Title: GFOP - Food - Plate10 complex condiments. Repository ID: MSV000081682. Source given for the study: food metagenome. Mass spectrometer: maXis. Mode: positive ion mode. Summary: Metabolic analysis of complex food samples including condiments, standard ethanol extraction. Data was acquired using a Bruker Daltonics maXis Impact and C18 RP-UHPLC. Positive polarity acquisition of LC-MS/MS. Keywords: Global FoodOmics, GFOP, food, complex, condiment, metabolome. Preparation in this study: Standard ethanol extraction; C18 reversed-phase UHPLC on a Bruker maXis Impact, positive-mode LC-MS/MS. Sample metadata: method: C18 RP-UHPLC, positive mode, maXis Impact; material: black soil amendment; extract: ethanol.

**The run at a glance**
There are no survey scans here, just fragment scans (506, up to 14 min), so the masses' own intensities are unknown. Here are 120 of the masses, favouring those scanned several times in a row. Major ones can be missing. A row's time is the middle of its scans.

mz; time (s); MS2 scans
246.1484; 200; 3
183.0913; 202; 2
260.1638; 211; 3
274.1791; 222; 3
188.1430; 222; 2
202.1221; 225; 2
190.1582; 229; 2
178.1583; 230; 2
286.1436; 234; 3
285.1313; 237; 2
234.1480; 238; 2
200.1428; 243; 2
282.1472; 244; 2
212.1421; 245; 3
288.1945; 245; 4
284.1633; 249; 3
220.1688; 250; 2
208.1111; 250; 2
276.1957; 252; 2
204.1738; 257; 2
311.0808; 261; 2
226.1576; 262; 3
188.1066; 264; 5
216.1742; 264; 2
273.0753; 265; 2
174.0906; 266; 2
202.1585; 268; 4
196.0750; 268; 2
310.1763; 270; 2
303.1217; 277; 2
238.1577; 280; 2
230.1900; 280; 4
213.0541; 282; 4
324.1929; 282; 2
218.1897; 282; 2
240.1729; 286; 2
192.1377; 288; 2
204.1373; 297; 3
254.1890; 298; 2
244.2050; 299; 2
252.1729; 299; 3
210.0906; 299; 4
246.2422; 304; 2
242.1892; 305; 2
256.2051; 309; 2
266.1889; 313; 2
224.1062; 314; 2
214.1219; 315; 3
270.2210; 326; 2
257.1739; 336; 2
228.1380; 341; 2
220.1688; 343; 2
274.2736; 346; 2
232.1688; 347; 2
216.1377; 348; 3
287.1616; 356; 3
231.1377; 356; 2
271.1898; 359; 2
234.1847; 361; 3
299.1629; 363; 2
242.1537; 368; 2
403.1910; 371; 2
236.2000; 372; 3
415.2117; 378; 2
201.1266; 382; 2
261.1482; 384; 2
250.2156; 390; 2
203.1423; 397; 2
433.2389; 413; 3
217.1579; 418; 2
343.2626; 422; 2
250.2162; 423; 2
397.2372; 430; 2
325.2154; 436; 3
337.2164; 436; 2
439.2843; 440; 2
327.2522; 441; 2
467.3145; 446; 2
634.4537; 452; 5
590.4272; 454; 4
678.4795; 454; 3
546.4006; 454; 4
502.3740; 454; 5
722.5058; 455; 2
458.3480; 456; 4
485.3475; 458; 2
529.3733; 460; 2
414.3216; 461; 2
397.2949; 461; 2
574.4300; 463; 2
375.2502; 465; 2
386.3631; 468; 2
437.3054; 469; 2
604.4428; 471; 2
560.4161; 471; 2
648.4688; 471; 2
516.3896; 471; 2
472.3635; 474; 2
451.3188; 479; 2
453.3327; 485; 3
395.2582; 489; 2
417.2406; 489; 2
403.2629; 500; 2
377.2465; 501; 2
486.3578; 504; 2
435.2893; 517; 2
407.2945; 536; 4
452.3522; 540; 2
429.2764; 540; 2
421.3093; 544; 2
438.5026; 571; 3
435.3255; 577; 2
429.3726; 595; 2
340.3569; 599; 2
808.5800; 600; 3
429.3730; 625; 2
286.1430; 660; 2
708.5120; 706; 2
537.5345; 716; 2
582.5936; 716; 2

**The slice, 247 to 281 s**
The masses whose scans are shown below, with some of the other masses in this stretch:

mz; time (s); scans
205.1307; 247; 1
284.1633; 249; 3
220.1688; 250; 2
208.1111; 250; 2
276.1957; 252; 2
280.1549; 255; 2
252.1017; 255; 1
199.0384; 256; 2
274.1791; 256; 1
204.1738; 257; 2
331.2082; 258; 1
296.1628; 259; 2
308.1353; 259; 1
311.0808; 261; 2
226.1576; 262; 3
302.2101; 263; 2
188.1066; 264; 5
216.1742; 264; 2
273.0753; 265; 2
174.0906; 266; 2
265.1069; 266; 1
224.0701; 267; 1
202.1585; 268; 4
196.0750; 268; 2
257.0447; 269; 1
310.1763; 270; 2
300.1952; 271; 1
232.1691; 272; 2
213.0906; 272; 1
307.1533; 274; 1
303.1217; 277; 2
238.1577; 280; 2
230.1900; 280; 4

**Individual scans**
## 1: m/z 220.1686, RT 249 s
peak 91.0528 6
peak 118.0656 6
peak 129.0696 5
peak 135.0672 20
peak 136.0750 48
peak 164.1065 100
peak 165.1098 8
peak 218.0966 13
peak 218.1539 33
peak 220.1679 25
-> Tentatively 6-Ethoxy-2,3,4-trimethyl-1,2,3,4-tetrahydroquinoline, CCOc1ccc2c(c1)C(C)CC(C)(C)N2 or a related isomer (C14H21NO, [M+H]+). Confidence 0.50. Likely class: Quinolines and derivatives.
Peaks:
- m/z 220.1679 C14H22NO+ (precursor)
- m/z 164.1065 C10H14NO+ (C4H8 lost)
- m/z 136.0750 C8H10NO+ (C6H12 lost)
- m/z 135.0672 C8H9NO+•
- m/z 118.0656 C8H8N+ (C6H14O lost)
Possible structures for C14H21NO [M+H]+ (probability):
- 6-Ethoxy-2,3,4-trimethyl-1,2,3,4-tetrahydroquinoline, CCOc1ccc2c(c1)C(C)CC(C)(C)N2 0.36
- 1-ethyl-2,2,4-trimethyl-3,4-dihydroquinolin-7-ol, CCN1c2cc(O)ccc2C(C)CC1(C)C 0.03
- 8-ethoxy-2,2,4-trimethyl-3,4-dihydro-1H-quinoline, CCOc1cccc2c1NC(C)(C)CC2C 0.03
- other 0.58

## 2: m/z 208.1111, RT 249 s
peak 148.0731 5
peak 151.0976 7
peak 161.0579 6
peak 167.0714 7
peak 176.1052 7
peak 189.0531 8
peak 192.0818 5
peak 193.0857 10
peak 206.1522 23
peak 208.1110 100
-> No annotation.

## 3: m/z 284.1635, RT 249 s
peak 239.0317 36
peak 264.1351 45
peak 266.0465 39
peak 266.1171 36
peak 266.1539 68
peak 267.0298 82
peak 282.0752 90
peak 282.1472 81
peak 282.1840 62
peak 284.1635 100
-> Probably not a sample metabolite as such: calcium adduct ion, CaC12H29O3Na+. Confidence 0.59.

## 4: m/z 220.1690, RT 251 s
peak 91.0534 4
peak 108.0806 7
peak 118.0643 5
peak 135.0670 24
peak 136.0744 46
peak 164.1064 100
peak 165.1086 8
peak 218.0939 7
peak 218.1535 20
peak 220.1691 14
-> [M+H]+ of C14H21NO; best candidate, uncertain: 6-Ethoxy-2,3,4-trimethyl-1,2,3,4-tetrahydroquinoline, CCOc1ccc2c(c1)C(C)CC(C)(C)N2. Confidence 0.55.
Peaks:
- m/z 220.1691 C14H22NO+ (precursor)
- m/z 164.1064 C10H14NO+ (C4H8 lost)
- m/z 135.0670 C8H9NO+•
- m/z 118.0643 C8H8N+ (C6H14O lost)
- m/z 108.0806 C7H10N+ (C7H12O lost)
- m/z 91.0534 C7H7+ (C7H15NO lost)
Possible structures for C14H21NO [M+H]+ (probability):
- 6-Ethoxy-2,3,4-trimethyl-1,2,3,4-tetrahydroquinoline, CCOc1ccc2c(c1)C(C)CC(C)(C)N2 0.55
- 8-ethoxy-2,2,4-trimethyl-3,4-dihydro-1H-quinoline, CCOc1cccc2c1NC(C)(C)CC2C 0.22
- 7-ethoxy-2,2,4-trimethyl-3,4-dihydro-1H-quinoline, CCOc1ccc2c(c1)NC(C)(C)CC2C 0.05
- 7-ethoxy-1,1,3-trimethyl-2,3-dihydroinden-4-amine, CCOc1ccc(N)c2c1C(C)(C)CC2C 0.04
- other 0.14

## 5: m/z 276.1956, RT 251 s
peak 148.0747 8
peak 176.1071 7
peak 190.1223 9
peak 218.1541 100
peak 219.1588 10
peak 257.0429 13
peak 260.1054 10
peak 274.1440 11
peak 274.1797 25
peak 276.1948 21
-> Ion C17H26NO2+, likely [M+H]+ of C17H25NO2; structure open. Confidence 0.86.
Peaks:
- m/z 276.1948 C17H26NO2+ (precursor)
- m/z 218.1541 C14H20NO+ (C3H6O lost)
- m/z 190.1223 C12H16NO+ (C5H10O lost)
- m/z 176.1071 C11H14NO+ (C6H12O lost)
- m/z 148.0747 C9H10NO+ (C8H16O lost)

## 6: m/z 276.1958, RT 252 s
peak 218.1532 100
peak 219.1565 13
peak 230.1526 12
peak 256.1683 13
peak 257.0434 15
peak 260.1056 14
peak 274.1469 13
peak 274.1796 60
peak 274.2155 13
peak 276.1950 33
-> Ion C17H26NO2+, likely [M+H]+ of C17H25NO2; structure open.

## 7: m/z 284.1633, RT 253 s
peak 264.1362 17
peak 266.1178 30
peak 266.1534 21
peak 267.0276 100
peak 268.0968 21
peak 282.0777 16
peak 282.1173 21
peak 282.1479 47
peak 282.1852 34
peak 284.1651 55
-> Probably not a sample metabolite as such: calcium adduct ion, CaC12H29O3Na+. Confidence 0.59.

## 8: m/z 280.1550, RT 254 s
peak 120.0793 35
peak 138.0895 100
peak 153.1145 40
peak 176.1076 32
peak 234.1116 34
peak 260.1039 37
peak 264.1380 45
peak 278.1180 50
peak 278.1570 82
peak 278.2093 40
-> Tentative composition C15H22NO4+.

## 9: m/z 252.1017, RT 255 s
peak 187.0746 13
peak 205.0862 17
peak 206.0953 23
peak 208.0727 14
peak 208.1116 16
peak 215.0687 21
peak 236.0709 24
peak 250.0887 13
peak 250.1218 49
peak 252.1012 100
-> Tentative composition C16H14NO2+.

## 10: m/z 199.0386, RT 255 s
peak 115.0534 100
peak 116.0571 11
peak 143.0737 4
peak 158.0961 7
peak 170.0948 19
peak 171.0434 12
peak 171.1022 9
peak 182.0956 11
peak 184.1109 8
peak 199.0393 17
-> Neutral losses: CO to 171.0434.

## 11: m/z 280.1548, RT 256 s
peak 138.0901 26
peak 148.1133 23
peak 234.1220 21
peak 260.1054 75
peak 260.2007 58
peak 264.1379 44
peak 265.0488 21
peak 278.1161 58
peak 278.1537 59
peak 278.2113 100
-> Tentative composition C15H22NO4+. A better scan would help confirm this. Some main peaks are unassigned, so the spectrum may be mixed.

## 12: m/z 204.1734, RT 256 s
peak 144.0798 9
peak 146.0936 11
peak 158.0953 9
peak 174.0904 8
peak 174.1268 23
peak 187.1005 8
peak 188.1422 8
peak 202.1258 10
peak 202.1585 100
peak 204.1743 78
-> Tentative composition C14H22N+. The call may need more than this one scan.

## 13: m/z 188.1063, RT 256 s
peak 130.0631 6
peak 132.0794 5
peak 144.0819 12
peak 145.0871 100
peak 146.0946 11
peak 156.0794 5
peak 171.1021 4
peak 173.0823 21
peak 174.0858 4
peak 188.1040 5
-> Tentative composition C12H14NO+. The call may need more than this one scan.

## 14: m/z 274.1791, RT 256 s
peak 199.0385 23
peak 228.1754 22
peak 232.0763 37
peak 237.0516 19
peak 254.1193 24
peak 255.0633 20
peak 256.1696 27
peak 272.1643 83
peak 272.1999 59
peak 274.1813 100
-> No confident match or formula.

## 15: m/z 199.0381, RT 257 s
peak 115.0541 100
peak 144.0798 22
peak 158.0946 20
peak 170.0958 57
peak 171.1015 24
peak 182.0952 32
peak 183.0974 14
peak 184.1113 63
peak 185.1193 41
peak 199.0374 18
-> Small ions: 115.0541 C9H7+.

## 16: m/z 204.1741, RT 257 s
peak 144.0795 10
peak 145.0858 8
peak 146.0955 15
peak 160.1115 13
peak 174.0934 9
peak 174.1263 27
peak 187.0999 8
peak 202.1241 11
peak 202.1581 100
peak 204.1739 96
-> Tentative composition C14H22N+. The call may need more than this one scan.

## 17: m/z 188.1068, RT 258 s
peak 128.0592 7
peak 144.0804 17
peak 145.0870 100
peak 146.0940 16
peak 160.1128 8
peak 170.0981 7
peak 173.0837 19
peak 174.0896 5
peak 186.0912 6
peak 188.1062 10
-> Tentative composition C12H14NO+. The call may need more than this one scan. Some main peaks are unassigned, so the spectrum may be mixed.

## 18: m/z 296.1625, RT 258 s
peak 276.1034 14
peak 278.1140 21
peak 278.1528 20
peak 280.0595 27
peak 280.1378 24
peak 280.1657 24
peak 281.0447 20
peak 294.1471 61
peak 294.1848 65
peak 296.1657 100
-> Neutral losses: H2O to 278.1528.

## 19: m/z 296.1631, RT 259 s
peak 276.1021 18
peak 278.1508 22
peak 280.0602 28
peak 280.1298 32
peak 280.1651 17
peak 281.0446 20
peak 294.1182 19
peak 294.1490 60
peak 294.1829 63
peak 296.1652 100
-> No confident match or formula.

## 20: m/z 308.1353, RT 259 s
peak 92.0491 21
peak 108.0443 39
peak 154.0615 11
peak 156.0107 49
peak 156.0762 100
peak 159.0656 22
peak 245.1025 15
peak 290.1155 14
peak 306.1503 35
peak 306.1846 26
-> Small ions: 156.0762 C6H10N3O2+, 92.0491 C6H6N+.

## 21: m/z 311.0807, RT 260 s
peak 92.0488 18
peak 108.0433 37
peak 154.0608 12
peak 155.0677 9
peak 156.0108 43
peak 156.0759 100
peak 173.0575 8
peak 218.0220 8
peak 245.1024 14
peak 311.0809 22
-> Likely Sulfadimethoxine, COc1cc(NS(=O)(=O)c2ccc(N)cc2)nc(OC)n1 (C12H14N4O4S, [M+H]+). Confidence 0.79. Likely class: Benzene and substituted derivatives.
Peaks:
- m/z 311.0809 C12H15N4O4S+ (precursor)
- m/z 245.1024 C12H13N4O2+ (H2O2S lost)
- m/z 218.0220 C6H8N3O4S+ (*S(=O)(=O)Nc1cc(OC)nc(OC)n1)
- m/z 156.0759 C6H10N3O2+ (*Nc1cc(OC)nc(OC)n1)
- m/z 156.0108 C6H6NO2S+ (*S(=O)(=O)c1ccc(N)cc1)
- m/z 154.0608 C6H8N3O2+ (*Nc1cc(OC)nc(OC)n1)
- m/z 92.0488 C6H6N+ (*c1ccc(N)cc1)
Possible structures for C12H14N4O4S [M+H]+ (probability):
- Sulfadimethoxine, COc1cc(NS(=O)(=O)c2ccc(N)cc2)nc(OC)n1 0.79
- sulphamoprine, COc1cc(OC)nc(NS(=O)(=O)c2ccc(N)cc2)n1 0.09
- Sulfadoxine, COc1ncnc(NS(=O)(=O)c2ccc(N)cc2)c1OC 0.05
- other 0.07

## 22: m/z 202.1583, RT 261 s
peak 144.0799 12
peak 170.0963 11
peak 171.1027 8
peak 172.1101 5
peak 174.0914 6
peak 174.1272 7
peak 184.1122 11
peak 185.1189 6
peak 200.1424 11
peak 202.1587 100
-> Tentative composition C14H20N+.

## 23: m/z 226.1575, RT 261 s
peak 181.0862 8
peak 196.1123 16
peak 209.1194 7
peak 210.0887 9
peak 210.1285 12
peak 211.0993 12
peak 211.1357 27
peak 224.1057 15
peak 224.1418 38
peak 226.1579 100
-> Unknown.

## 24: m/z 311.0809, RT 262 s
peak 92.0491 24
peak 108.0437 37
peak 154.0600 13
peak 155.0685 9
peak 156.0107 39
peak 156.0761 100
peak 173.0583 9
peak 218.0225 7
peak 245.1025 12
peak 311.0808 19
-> Likely Sulfadimethoxine, COc1cc(NS(=O)(=O)c2ccc(N)cc2)nc(OC)n1 (C12H14N4O4S, [M+H]+). Confidence 0.78.
Peaks:
- m/z 311.0808 C12H15N4O4S+ (precursor)
- m/z 245.1025 C12H13N4O2+ (H2O2S lost)
- m/z 218.0225 C6H8N3O4S+ (*S(=O)(=O)Nc1cc(OC)nc(OC)n1)
- m/z 156.0761 C6H10N3O2+ (*Nc1cc(OC)nc(OC)n1)
- m/z 156.0107 C6H6NO2S+ (*S(=O)(=O)c1ccc(N)cc1)
- m/z 154.0600 C6H8N3O2+ (*Nc1cc(OC)nc(OC)n1)
- m/z 108.0437 C6H6NO+
- m/z 92.0491 C6H6N+ (*c1ccc(N)cc1)
Possible structures for C12H14N4O4S [M+H]+ (probability):
- Sulfadimethoxine, COc1cc(NS(=O)(=O)c2ccc(N)cc2)nc(OC)n1 0.78
- sulphamoprine, COc1cc(OC)nc(NS(=O)(=O)c2ccc(N)cc2)n1 0.09
- Sulfadoxine, COc1ncnc(NS(=O)(=O)c2ccc(N)cc2)c1OC 0.05
- other 0.08

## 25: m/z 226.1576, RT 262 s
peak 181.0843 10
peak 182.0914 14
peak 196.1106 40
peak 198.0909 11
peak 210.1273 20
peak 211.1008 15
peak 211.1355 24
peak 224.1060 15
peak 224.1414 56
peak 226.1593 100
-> Not annotated.

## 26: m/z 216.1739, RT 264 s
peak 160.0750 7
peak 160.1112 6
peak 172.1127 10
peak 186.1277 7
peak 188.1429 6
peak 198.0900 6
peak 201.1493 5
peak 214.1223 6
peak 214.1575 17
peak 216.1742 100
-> Ion C15H22N+, likely [M+H]+ of C15H21N; structure open.

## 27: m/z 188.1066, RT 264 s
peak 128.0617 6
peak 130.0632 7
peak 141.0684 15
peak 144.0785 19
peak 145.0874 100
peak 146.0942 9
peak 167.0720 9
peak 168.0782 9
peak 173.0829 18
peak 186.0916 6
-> Tentative composition C12H14NO+. The call may need more than this one scan.

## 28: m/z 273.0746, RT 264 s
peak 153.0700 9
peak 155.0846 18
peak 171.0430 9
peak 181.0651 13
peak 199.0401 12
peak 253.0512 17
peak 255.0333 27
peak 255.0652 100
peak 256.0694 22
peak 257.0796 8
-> Tentative composition C15H13O5+. Confidence 0.53.
Peaks:
- m/z 255.0652 C15H11O4+ (H2O lost)
- m/z 181.0651 C13H9O+ (C2H4O4 lost)
- m/z 171.0430 C11H7O2+ (C4H6O3 lost)
- m/z 155.0846 C12H11+ (C3H2O5 lost)
- m/z 153.0700 C12H9+ (C3H4O5 lost)

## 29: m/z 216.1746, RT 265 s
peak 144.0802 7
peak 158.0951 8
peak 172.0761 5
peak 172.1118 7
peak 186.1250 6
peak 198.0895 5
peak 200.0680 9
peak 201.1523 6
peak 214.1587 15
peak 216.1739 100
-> Ion C15H22N+, likely [M+H]+ of C15H21N; structure open.

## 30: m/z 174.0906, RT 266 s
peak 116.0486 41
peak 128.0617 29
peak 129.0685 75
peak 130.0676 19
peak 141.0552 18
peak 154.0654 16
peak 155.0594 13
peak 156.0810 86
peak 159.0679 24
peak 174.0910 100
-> Ion C11H12NO+, likely [M+H]+ of C11H11NO; structure open. Confidence 0.93.
Peaks:
- m/z 174.0910 C11H12NO+ (precursor)
- m/z 159.0679 C10H9NO+•
- m/z 156.0810 C11H10N+ (H2O lost)
- m/z 128.0617 C10H8+•
- m/z 116.0486 C8H6N+ (C3H6O lost)

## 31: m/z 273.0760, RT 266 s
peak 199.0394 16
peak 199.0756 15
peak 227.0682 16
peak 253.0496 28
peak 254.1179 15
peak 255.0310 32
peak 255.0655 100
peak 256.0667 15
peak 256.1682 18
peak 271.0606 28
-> Ion C15H13O5+, likely [M+H]+ of C15H12O5; structure open.

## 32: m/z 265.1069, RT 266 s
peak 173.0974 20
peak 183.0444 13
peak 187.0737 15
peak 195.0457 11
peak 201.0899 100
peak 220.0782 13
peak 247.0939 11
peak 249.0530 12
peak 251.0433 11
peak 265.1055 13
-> The ion is C14H17O5+. Confidence 0.97.
Peaks:
- m/z 265.1055 C14H17O5+ (precursor)
- m/z 201.0899 C13H13O2+ (CH2O2 + H2O lost)
- m/z 183.0444 C12H7O2+

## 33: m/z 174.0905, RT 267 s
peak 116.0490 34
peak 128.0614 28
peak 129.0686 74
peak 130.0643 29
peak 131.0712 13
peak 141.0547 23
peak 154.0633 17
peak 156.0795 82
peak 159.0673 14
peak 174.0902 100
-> Ion C11H12NO+, likely [M+H]+ of C11H11NO; structure open.

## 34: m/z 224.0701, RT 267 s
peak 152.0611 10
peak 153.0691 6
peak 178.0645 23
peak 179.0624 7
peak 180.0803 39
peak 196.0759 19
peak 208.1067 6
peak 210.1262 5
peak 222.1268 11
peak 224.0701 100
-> Ion C14H10NO2+, likely [M+H]+ of C14H9NO2; structure open. Confidence 0.90.
Peaks:
- m/z 224.0701 C14H10NO2+ (precursor)
- m/z 196.0759 C13H10NO+ (CO lost)
- m/z 180.0803 C13H10N+ (CO2 lost)
- m/z 178.0645 C13H8N+ (CH2O2 lost)
- m/z 153.0691 C12H9+ (C2HNO2 lost)
- m/z 152.0611 C12H8+•

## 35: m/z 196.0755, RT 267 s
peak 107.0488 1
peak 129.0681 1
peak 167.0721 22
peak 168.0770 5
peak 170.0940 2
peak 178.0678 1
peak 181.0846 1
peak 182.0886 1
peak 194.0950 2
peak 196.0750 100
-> The ion is C13H10NO+. Confidence 1.00.
Peaks:
- m/z 196.0750 C13H10NO+ (precursor)
- m/z 167.0721 C12H9N+•
- m/z 107.0488 C7H7O+ (C6H3N lost)

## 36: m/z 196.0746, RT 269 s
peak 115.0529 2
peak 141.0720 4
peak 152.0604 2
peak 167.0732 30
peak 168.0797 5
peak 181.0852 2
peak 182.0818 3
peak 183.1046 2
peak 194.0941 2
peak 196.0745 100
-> The ion is C13H10NO+. Confidence 1.00.
Peaks:
- m/z 196.0745 C13H10NO+ (precursor)
- m/z 168.0797 C12H10N+ (CO lost)
- m/z 167.0732 C12H9N+•

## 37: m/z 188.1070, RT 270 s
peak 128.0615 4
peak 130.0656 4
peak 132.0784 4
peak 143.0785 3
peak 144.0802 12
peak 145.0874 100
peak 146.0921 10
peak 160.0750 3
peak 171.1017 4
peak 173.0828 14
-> Tentative composition C12H14NO+. The call may need more than this one scan.

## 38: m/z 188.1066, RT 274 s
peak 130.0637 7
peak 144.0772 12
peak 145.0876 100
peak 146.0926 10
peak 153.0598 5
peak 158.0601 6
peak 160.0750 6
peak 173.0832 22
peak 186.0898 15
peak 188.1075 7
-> Ion C12H14NO+, likely [M+H]+ of C12H13NO; structure open. A better scan would help confirm this. Confidence 0.79.
Peaks:
- m/z 188.1075 C12H14NO+ (precursor)
- m/z 173.0832 C11H11NO+•
- m/z 160.0750 C10H10NO+ (C2H4 lost)
- m/z 158.0601 C10H8NO+ (C2H6 lost)
- m/z 145.0876 C10H11N+•

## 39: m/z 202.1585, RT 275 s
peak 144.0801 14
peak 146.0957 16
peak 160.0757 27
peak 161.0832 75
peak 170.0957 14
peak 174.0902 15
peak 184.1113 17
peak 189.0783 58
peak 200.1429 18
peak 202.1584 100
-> Neutral losses: C4H8 to 146.0957. Small ions: 146.0957 C10H12N+, 144.0801 C10H10N+.

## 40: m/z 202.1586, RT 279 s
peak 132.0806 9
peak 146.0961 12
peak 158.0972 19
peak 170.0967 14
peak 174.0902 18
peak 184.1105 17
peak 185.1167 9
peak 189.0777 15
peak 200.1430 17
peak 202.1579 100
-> Tentative composition C14H20N+. The call may need more than this one scan.

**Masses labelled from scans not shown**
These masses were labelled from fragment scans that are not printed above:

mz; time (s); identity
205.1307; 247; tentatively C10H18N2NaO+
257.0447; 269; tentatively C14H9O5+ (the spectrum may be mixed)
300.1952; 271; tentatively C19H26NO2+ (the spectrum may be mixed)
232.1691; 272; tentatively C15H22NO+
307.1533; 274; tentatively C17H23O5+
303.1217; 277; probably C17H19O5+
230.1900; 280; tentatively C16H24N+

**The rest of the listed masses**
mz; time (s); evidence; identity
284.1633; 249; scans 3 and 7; probably a calcium adduct ion
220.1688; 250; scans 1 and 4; tentatively 6-Ethoxy-2,3,4-trimethyl-1,2,3,4-tetrahydroquinoline or an isomer, C14H21NO [M+H]+, usually a lab contaminant
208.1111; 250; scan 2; unknown
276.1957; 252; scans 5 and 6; probably C17H25NO2 [M+H]+
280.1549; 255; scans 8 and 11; tentatively C15H22NO4+
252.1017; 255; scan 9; tentatively C16H14NO2+
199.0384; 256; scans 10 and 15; unknown
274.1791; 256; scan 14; unknown
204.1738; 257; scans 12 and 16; tentatively C14H22N+
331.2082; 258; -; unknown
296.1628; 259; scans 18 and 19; unknown
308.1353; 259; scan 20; unknown
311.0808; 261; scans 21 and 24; likely Sulfadimethoxine, C12H14N4O4S [M+H]+, often an added standard
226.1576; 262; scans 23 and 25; unknown
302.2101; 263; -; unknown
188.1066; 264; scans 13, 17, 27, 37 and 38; probably C12H13NO [M+H]+
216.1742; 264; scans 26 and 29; probably C15H21N [M+H]+
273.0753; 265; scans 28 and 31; probably C15H12O5 [M+H]+
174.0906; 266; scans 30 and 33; probably C11H11NO [M+H]+
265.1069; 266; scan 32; C14H17O5+
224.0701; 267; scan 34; probably C14H9NO2 [M+H]+
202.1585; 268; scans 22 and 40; tentatively C14H20N+
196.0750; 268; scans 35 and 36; C13H10NO+
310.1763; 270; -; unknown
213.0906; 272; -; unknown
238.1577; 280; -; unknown